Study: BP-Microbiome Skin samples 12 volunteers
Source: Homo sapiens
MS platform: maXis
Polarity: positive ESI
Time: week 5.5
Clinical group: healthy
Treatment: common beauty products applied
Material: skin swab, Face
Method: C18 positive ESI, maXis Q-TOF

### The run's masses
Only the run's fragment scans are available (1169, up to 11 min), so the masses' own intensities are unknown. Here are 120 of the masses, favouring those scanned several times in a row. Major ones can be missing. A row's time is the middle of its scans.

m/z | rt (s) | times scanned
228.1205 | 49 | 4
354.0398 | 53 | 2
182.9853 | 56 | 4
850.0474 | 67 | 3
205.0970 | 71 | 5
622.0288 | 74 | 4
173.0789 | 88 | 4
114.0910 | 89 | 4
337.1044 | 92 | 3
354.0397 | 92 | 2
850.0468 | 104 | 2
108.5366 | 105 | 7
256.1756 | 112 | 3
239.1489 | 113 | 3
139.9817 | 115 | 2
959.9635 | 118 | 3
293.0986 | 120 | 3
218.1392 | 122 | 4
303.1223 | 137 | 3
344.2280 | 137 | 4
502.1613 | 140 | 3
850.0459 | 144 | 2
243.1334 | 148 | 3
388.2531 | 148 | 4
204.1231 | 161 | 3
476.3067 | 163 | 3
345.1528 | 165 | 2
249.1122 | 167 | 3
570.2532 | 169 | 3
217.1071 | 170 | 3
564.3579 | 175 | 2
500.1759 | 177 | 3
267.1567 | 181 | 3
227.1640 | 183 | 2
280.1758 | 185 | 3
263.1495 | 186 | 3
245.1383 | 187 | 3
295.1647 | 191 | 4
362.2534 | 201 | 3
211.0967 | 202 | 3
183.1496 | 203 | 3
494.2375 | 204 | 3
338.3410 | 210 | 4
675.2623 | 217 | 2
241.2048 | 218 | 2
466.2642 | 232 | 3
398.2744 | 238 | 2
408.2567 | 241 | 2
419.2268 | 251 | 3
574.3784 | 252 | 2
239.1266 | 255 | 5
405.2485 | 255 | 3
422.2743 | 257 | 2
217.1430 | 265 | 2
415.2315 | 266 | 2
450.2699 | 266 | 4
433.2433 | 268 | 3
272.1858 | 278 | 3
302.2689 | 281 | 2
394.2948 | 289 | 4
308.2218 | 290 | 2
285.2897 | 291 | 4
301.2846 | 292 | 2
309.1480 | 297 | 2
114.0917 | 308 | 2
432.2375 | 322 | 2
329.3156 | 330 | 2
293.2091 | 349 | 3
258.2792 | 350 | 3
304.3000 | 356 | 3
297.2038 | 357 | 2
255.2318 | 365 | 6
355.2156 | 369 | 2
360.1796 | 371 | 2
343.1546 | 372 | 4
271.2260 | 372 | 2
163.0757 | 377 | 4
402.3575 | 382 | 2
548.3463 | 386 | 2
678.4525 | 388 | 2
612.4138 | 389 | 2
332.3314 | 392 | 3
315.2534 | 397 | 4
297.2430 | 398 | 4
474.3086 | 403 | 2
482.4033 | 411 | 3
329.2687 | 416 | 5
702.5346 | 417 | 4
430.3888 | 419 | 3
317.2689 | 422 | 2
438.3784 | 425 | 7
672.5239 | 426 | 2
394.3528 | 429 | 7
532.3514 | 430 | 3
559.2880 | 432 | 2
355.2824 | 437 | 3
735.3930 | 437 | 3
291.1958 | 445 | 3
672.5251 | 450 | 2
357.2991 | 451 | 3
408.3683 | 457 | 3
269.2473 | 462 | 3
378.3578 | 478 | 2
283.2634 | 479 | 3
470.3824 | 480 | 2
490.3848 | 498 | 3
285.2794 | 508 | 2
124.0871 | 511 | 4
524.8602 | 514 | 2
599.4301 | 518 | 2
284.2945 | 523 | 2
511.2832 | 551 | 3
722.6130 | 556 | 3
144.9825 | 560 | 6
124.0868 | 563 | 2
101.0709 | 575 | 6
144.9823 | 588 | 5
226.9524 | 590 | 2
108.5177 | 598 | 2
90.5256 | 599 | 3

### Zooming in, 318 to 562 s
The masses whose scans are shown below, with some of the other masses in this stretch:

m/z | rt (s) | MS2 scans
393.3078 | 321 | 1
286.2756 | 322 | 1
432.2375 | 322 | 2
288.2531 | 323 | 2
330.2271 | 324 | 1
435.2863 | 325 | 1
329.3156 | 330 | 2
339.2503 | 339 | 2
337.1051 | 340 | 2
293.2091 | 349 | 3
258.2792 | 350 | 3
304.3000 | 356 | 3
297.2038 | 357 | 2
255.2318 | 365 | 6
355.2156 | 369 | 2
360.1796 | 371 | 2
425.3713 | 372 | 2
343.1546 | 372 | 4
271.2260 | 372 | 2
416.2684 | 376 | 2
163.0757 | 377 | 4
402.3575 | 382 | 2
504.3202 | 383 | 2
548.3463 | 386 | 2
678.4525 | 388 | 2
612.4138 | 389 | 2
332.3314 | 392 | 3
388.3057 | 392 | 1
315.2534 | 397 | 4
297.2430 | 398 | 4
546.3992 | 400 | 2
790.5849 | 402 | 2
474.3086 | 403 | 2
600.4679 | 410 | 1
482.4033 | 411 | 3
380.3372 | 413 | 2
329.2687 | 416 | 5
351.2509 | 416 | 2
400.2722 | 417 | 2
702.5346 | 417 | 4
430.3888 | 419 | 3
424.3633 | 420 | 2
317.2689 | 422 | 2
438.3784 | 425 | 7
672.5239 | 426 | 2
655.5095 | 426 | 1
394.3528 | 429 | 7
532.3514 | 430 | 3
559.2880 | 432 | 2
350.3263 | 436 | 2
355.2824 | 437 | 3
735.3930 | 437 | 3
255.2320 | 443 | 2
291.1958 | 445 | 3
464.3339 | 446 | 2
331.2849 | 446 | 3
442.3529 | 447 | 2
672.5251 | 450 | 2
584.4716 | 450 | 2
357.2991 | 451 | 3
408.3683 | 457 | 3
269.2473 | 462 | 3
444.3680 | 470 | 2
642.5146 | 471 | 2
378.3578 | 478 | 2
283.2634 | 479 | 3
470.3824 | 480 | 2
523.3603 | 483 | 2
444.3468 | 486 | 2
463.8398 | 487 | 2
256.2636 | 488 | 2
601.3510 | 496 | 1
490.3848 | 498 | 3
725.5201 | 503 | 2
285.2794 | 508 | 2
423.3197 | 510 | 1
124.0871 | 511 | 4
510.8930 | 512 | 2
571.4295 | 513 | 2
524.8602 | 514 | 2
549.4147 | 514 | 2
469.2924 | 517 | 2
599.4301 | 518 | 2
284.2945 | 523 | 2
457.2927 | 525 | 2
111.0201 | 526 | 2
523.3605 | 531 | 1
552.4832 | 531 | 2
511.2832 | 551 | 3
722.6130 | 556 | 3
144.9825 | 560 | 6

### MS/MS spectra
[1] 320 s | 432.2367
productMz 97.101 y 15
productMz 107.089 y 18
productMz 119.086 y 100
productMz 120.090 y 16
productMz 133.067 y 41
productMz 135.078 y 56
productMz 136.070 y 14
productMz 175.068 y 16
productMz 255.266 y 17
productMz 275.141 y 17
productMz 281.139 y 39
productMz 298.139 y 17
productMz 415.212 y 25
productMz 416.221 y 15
Tentative composition C24H34NO6+.

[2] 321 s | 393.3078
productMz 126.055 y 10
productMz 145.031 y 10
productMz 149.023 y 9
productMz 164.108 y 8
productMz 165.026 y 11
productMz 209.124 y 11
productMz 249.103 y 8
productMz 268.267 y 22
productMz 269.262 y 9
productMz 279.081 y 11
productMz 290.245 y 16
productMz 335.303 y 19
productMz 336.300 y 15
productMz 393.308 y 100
Tentative composition C21H42N2NaO3+. This ion alone may not settle the call.

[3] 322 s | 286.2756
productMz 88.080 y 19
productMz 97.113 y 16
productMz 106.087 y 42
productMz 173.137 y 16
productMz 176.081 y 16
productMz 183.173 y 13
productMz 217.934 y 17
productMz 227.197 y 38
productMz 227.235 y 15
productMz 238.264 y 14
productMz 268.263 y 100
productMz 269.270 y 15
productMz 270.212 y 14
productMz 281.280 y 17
Tentative composition C17H36NO2+. Much of the strong signal is not assigned to this ion.

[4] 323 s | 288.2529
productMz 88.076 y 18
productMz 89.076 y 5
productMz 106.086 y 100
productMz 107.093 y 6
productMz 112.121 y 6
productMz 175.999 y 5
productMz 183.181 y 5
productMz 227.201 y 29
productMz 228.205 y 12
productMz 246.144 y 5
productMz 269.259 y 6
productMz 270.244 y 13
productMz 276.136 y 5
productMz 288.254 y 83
Tentatively Lauryl diethanolamide, CCCCCCCCCCCC(=O)N(CCO)CCO or a related isomer (C16H33NO3, [M+H]+). This scan alone may not settle the call. (p = 0.52).
Peak assignments: 88.076 = C4H10NO+; 106.086 = C4H12NO2+; 227.201 = C14H27O2+ (C2H7NO lost); 270.244 = C16H32NO2+ (H2O lost); 288.254 = C16H34NO3+ precursor

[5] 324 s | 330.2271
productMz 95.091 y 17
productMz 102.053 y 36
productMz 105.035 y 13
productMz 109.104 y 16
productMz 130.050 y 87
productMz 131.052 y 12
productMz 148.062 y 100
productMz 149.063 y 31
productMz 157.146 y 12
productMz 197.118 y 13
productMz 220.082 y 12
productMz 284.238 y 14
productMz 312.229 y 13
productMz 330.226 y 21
Likely glutamate dodecanoic acid, CCCCCCCCCCCC(=O)NC(CCC(=O)O)C(=O)O or a close isomer (C17H31NO5, [M+H]+).

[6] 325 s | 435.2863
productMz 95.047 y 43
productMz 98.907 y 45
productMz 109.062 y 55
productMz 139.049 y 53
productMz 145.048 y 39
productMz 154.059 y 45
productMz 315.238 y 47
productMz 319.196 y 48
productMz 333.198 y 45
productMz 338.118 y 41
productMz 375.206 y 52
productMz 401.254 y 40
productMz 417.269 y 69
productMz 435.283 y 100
Tentative composition C24H39N2O5+. This scan alone may not settle the call. (p = 0.71).
Peak assignments: 139.049 = C6H7N2O2+; 145.048 = C6H9O4+; 333.198 = C22H25N2O+; 435.283 = C24H39N2O5+ precursor

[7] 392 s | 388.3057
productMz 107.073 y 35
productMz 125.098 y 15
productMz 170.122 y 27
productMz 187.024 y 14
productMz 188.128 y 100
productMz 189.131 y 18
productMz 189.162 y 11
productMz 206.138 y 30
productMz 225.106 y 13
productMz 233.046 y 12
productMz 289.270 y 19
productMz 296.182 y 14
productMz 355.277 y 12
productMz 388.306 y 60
Composition C19H43NNaO5+; not identified further. This ion alone may not settle the call. (p = 0.92).
Peak assignments: 188.128 = C9H18NO3+; 206.138 = C9H20NO4+; 388.306 = C19H43NNaO5+ precursor

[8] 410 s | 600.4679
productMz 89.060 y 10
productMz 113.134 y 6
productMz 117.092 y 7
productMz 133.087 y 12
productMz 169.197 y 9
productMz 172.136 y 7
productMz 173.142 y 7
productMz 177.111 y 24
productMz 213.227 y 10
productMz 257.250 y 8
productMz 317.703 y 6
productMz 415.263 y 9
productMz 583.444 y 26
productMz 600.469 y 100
Composition C30H66NO10+; not identified further. (p = 0.98).
Peak assignments: 89.060 = C4H9O2+; 113.134 = C8H17+; 117.092 = C6H13O2+; 133.087 = C6H13O3+; 177.111 = C8H17O4+; 583.444 = C30H63O10+ (NH3 lost); 600.469 = C30H66NO10+ precursor

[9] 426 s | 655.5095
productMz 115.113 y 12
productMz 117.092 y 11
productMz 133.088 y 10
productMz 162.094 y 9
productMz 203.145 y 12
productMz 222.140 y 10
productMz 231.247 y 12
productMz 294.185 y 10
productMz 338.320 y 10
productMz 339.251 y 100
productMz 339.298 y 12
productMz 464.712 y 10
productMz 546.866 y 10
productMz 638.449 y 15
Small ions: 117.092 C6H13O2+, 115.113 C7H15O+.

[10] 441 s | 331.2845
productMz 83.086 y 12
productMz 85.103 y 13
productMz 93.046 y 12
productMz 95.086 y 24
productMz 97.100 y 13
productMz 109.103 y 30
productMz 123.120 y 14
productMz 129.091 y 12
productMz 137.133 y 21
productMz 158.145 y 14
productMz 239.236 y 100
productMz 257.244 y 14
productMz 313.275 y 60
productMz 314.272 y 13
Composition C19H39O4+; not identified further. (p = 0.99).
Peak assignments: 83.086 = C6H11+; 95.086 = C7H11+; 97.100 = C7H13+; 129.091 = C7H13O2+; 137.133 = C10H17+; 239.236 = C16H31O+ (C3H8O3 lost); 313.275 = C19H37O3+ (H2O lost)

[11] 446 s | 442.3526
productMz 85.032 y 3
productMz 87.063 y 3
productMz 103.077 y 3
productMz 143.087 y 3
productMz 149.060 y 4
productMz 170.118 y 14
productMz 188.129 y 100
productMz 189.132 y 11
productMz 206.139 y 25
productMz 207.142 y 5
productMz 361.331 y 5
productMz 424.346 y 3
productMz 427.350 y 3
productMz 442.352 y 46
Likely formula C25H47NO5 ([M+H]+, ion C25H48NO5+). (p = 0.93). Class: Fatty Acyls.
Peak assignments: 149.060 = C9H9O2+; 170.118 = C9H16NO2+; 188.129 = C9H18NO3+; 206.139 = C9H20NO4+; 361.331 = C21H45O4+ (C4H3NO lost); 442.352 = C25H48NO5+ precursor

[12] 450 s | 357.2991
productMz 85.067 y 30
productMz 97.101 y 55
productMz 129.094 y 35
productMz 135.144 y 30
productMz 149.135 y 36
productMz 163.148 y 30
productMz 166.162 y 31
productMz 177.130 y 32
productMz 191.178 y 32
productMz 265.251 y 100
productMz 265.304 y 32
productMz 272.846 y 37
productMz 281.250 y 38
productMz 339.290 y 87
Tentative composition C21H41O4+. Much of the strong signal is not assigned to this ion.

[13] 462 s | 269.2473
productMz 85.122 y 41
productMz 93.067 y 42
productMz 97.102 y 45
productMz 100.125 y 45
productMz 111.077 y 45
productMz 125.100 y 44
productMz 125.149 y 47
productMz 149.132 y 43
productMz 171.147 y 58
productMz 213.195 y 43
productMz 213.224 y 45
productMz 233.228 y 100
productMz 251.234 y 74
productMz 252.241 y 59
Composition C17H33O2+; not identified further. Much of the strong signal is not assigned to this ion.

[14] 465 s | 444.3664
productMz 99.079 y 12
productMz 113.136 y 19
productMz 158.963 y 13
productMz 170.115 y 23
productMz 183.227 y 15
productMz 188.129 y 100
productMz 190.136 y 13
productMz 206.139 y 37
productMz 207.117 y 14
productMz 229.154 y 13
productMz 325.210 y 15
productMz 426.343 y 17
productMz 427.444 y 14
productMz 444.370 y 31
Tentative composition C25H50NO5+. This scan alone may not settle the call.

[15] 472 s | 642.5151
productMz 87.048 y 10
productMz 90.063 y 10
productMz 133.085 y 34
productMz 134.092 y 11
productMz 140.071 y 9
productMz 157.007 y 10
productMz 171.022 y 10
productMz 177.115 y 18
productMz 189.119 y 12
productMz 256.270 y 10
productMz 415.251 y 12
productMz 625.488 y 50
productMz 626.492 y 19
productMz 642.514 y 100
Tentative composition C33H72NO10+. This scan alone may not settle the call.

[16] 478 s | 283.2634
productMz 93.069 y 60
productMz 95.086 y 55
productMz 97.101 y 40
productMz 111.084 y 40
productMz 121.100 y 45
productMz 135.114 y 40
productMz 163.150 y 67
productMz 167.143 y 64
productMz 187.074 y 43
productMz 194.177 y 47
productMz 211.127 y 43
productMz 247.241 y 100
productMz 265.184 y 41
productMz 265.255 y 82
Composition C18H35O2+; not identified further. Much of the strong signal is not assigned to this ion.

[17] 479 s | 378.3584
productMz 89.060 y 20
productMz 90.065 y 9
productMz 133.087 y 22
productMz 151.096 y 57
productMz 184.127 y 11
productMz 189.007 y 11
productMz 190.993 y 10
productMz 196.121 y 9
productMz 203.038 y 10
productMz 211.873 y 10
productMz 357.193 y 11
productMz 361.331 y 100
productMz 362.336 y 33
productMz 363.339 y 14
Likely formula C21H44O4 ([M+NH4]+, ion C21H48NO4+). This scan alone may not settle the call. (p = 0.70).
Peak assignments: 151.096 = C6H15O4+; 361.331 = C21H45O4+ (NH3 lost)
Possible structures for C21H44O4 [M+NH4]+ (probability): 2-[2-(2-pentadecoxyethoxy)ethoxy]ethanol, CCCCCCCCCCCCCCCOCCOCCOCCO: 0.28; something else: 0.72

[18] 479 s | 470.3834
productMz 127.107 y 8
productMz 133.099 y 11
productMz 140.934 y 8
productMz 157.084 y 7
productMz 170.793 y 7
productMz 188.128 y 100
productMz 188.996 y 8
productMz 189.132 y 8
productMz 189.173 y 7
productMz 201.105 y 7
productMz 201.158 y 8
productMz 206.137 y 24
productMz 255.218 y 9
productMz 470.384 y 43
Likely formula C27H51NO5 ([M+H]+, ion C27H52NO5+). This scan alone may not settle the call. (p = 0.89).
Peak assignments: 157.084 = C8H13O3+; 188.128 = C9H18NO3+; 206.137 = C9H20NO4+; 470.384 = C27H52NO5+ precursor

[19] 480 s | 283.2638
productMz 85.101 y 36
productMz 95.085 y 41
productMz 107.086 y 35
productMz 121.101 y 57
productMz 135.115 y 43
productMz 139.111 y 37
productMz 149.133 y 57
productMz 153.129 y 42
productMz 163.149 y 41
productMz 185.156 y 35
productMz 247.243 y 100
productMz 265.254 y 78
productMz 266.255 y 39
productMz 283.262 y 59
Likely formula C18H34O2 ([M+H]+, ion C18H35O2+). (p = 0.81).
Peak assignments: 85.101 = C6H13+; 95.085 = C7H11+; 107.086 = C8H11+; 121.101 = C9H13+; 139.111 = C9H15O+; 149.133 = C11H17+; 247.243 = C18H31+ (2 H2O lost); 265.254 = C18H33O+ (H2O lost); 283.262 = C18H35O2+ precursor

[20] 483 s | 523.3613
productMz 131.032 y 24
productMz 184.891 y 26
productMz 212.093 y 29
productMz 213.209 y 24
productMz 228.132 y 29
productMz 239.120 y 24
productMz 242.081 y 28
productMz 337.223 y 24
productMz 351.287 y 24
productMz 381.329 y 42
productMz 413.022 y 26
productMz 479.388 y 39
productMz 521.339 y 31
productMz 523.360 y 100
Composition C28H52NaO7+; not identified further. This ion alone may not settle the call. Much of the strong signal is not assigned to this ion.

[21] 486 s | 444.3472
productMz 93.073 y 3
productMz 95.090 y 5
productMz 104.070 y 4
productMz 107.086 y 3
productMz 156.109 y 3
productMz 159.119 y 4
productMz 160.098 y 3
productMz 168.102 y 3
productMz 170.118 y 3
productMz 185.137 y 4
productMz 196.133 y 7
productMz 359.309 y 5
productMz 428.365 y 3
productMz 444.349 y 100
Tentative composition C28H46NO3+.

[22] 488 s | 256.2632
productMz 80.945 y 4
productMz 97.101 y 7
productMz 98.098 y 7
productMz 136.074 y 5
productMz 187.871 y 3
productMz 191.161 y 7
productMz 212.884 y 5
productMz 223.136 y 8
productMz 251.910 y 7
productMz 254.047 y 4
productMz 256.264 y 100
Tentative composition C16H34NO+. This scan alone may not settle the call.

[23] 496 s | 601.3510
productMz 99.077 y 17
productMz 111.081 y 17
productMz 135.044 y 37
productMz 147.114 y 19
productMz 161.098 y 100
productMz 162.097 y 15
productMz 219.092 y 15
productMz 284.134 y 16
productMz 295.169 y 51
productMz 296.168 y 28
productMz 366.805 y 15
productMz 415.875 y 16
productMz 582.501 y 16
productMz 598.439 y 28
Small ions: 111.081 C7H11O+.

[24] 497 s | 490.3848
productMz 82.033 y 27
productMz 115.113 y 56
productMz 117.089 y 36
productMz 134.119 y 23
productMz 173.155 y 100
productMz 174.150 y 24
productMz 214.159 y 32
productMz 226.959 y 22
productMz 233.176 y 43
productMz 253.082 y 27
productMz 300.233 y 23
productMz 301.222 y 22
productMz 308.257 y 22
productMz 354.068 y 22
Small ions: 174.150 C9H20NO2+, 173.155 C10H21O2+, 115.113 C7H15O+.

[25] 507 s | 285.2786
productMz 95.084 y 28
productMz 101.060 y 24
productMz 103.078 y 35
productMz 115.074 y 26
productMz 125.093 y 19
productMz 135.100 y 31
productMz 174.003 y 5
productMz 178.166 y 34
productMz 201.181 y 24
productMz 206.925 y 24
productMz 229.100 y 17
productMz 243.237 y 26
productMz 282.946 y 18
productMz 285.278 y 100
Composition C18H37O2+; not identified further. This scan alone may not settle the call. Much of the strong signal is not assigned to this ion.

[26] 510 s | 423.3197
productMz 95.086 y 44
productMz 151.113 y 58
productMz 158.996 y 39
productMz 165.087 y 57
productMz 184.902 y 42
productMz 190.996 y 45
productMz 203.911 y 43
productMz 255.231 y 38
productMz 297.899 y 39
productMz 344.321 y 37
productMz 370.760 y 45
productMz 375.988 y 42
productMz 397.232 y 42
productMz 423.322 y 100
Tentative composition C27H44NaO2+. This ion alone may not settle the call. Much of the strong signal is not assigned to this ion.

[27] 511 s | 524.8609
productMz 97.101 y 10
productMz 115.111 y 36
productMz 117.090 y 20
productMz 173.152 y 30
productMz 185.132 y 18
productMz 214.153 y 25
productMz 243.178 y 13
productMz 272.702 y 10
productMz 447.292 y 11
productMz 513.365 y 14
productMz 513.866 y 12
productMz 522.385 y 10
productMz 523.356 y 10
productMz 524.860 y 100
Small ions: 97.101 C7H13+.

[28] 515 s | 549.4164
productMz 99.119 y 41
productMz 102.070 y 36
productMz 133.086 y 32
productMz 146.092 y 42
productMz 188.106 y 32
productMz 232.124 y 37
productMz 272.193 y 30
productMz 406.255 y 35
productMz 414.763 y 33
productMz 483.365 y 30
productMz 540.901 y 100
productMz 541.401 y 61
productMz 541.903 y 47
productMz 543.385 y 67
Unassigned.

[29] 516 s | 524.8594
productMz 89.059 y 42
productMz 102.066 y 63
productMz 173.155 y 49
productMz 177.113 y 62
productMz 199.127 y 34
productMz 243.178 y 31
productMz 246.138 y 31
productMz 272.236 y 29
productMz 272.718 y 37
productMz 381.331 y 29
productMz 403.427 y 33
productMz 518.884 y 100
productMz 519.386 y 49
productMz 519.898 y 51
Small ions: 173.155 C10H21O2+, 89.059 C4H9O2+.

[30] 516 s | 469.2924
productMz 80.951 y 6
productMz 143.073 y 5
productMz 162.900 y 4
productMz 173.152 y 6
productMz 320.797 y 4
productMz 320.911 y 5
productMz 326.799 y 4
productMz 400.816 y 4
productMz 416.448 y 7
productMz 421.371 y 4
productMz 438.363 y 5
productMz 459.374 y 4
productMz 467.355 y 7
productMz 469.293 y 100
Tentative composition C27H42NaO5+. This ion alone may not settle the call.

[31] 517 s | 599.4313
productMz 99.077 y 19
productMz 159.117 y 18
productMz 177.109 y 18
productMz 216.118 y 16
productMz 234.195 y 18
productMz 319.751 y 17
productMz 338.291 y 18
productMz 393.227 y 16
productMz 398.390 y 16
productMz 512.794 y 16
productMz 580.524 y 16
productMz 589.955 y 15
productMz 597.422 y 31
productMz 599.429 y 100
Tentative composition C35H60NaO6+. This ion alone may not settle the call. Much of the strong signal is not assigned to this ion.

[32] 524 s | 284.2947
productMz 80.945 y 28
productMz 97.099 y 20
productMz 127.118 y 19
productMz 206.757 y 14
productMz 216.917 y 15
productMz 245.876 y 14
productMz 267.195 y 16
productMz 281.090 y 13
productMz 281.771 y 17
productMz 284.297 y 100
Tentative composition C18H38NO+.

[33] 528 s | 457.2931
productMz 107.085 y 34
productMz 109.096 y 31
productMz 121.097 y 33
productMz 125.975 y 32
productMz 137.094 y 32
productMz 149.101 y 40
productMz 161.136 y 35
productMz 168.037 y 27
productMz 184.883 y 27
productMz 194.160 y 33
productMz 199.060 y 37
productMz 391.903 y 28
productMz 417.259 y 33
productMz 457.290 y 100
Tentative composition C26H42NaO5+. This ion alone may not settle the call. Much of the strong signal is not assigned to this ion.

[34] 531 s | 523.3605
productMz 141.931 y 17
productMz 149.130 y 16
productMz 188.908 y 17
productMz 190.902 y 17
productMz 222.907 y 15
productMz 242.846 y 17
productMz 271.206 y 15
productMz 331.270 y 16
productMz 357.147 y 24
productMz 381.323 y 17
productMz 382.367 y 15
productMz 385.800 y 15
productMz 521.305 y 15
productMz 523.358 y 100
No annotation.

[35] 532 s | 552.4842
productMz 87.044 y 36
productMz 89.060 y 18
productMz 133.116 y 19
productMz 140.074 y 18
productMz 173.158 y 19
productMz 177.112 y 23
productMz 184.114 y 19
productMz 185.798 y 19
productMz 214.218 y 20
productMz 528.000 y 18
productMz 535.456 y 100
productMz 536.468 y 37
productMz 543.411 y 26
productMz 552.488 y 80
Tentative composition C30H66NO7+. This scan alone may not settle the call.

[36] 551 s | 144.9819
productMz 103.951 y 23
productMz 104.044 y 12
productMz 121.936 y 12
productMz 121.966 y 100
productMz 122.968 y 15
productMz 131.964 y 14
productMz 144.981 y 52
Likely inorganic or metal-containing ion. (p = 0.80)

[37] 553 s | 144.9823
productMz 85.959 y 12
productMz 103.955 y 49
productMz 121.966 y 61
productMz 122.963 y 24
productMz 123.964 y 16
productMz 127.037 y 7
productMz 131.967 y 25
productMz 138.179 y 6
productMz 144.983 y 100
Tentative composition C5H2N2NaS+. This scan alone may not settle the call. Much of the strong signal is not assigned to this ion.

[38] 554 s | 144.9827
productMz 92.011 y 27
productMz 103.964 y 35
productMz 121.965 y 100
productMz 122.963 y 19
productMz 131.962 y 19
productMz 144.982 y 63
Tentative composition C5H2N2NaS+. This scan alone may not settle the call. Much of the strong signal is not assigned to this ion.

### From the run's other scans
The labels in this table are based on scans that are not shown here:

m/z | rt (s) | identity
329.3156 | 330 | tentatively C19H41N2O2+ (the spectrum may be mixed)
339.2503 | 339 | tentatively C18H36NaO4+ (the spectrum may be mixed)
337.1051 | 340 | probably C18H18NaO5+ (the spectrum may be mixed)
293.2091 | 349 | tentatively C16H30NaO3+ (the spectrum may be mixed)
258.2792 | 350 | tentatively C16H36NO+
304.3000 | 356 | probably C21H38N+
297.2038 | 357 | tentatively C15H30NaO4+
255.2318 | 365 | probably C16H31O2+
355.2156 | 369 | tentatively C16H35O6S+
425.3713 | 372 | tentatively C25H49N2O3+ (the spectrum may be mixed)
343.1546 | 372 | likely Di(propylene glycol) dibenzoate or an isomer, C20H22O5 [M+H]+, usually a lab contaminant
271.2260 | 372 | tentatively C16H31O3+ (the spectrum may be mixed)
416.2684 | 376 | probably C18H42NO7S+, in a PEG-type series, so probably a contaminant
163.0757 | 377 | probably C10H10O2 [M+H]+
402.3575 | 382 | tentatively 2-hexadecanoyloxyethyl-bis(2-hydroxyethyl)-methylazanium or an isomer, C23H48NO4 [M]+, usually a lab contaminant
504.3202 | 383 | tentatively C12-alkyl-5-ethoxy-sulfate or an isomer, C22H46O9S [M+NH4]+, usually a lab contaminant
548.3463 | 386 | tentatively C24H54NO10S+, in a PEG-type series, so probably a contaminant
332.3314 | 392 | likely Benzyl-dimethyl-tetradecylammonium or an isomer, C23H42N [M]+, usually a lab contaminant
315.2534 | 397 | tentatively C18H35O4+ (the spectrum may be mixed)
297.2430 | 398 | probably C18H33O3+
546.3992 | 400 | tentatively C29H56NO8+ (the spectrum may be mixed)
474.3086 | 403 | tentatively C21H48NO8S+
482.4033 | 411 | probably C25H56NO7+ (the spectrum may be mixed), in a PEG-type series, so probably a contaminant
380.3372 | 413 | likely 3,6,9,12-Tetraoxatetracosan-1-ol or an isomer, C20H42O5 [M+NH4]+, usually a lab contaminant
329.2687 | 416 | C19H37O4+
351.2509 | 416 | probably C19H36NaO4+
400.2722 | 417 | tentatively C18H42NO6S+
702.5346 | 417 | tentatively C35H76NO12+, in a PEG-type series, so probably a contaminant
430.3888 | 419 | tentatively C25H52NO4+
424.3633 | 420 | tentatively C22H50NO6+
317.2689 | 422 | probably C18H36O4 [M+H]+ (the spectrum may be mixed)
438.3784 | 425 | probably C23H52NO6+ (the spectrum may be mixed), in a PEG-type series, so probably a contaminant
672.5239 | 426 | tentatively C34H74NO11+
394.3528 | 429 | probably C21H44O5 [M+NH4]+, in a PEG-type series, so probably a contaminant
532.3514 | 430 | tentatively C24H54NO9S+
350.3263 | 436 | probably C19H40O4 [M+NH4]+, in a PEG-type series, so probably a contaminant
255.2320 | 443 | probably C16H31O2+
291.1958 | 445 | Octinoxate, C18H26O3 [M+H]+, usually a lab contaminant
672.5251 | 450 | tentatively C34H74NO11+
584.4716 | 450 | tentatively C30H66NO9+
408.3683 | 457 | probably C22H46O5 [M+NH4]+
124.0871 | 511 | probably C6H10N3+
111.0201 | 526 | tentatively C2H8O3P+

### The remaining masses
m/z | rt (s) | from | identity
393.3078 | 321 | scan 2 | tentatively C21H42N2NaO3+
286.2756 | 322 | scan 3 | tentatively C17H36NO2+ (the spectrum may be mixed)
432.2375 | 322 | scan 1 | tentatively C24H34NO6+
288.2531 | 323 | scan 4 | tentatively Lauryl diethanolamide or an isomer, C16H33NO3 [M+H]+, usually a lab contaminant
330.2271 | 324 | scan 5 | likely glutamate dodecanoic acid or an isomer, C17H31NO5 [M+H]+
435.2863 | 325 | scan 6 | tentatively C24H39N2O5+
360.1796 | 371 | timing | probably [M+NH4]+ of the molecule that gives 343.1546 (likely Di(propylene glycol) dibenzoate or an isomer), usually a lab contaminant
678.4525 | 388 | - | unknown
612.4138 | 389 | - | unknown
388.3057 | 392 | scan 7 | probably C19H43NNaO5+
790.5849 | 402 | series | probably an ethoxylated polymer, one of a series 44.026 Da apart in neutral mass
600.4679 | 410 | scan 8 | C30H66NO10+
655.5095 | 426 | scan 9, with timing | probably [2M+Na]+ of the molecule that gives 317.2689 (C18H36O4)
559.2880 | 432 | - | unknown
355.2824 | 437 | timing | probably [M+Na]+ of the molecule that gives 350.3263 (C19H40O4), in a PEG-type series, so probably a contaminant
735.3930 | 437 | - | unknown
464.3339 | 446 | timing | probably [M+Na]+ of the molecule that gives 442.3529 (C25H47NO5)
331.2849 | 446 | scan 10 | C19H39O4+
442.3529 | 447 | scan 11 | probably C25H47NO5 [M+H]+
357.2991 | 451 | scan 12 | tentatively C21H41O4+ (the spectrum may be mixed)
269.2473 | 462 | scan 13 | probably C17H33O2+ (the spectrum may be mixed)
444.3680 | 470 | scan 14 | tentatively C25H50NO5+
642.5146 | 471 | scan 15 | tentatively C33H72NO10+, in a PEG-type series, so probably a contaminant
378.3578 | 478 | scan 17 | probably C21H44O4 [M+NH4]+
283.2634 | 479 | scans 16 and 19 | probably C18H34O2 [M+H]+
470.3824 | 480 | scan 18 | probably C27H51NO5 [M+H]+
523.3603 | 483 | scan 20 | probably C28H52NaO7+ (the spectrum may be mixed)
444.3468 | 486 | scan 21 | tentatively C28H46NO3+
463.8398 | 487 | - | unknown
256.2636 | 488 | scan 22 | tentatively C16H34NO+
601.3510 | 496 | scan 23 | unknown
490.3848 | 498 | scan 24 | unknown
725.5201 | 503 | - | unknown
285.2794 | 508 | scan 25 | probably C18H37O2+ (the spectrum may be mixed)
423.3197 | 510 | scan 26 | tentatively C27H44NaO2+ (the spectrum may be mixed)
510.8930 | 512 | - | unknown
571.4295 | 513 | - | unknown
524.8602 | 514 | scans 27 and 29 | unknown
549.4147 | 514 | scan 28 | unknown
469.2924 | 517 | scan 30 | tentatively C27H42NaO5+
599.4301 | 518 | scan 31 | tentatively C35H60NaO6+ (the spectrum may be mixed)
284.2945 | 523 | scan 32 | tentatively C18H38NO+
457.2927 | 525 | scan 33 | tentatively C26H42NaO5+ (the spectrum may be mixed)
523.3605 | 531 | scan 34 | unknown
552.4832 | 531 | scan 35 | tentatively C30H66NO7+
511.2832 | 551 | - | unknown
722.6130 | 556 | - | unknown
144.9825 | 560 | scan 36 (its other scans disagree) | probably an inorganic or metal-containing ion

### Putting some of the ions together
- At 372 s, 2 masses probably come from one molecule, likely Di(propylene glycol) dibenzoate or an isomer (C20H22O5), usually a lab contaminant: 343.1546 [M+H]+ and 360.1796 [M+NH4]+.
- At 422 s, 2 masses probably come from one molecule, C18H36O4: 317.2689 [M+H]+ and 655.5095 [2M+Na]+.
- At 436 s, 2 masses probably come from one molecule, C19H40O4, in a PEG-type series, so probably a contaminant: 350.3263 [M+NH4]+ and 355.2824 [M+Na]+.
- At 447 s, 2 masses probably come from one molecule, C25H47NO5: 442.3529 [M+H]+ and 464.3339 [M+Na]+.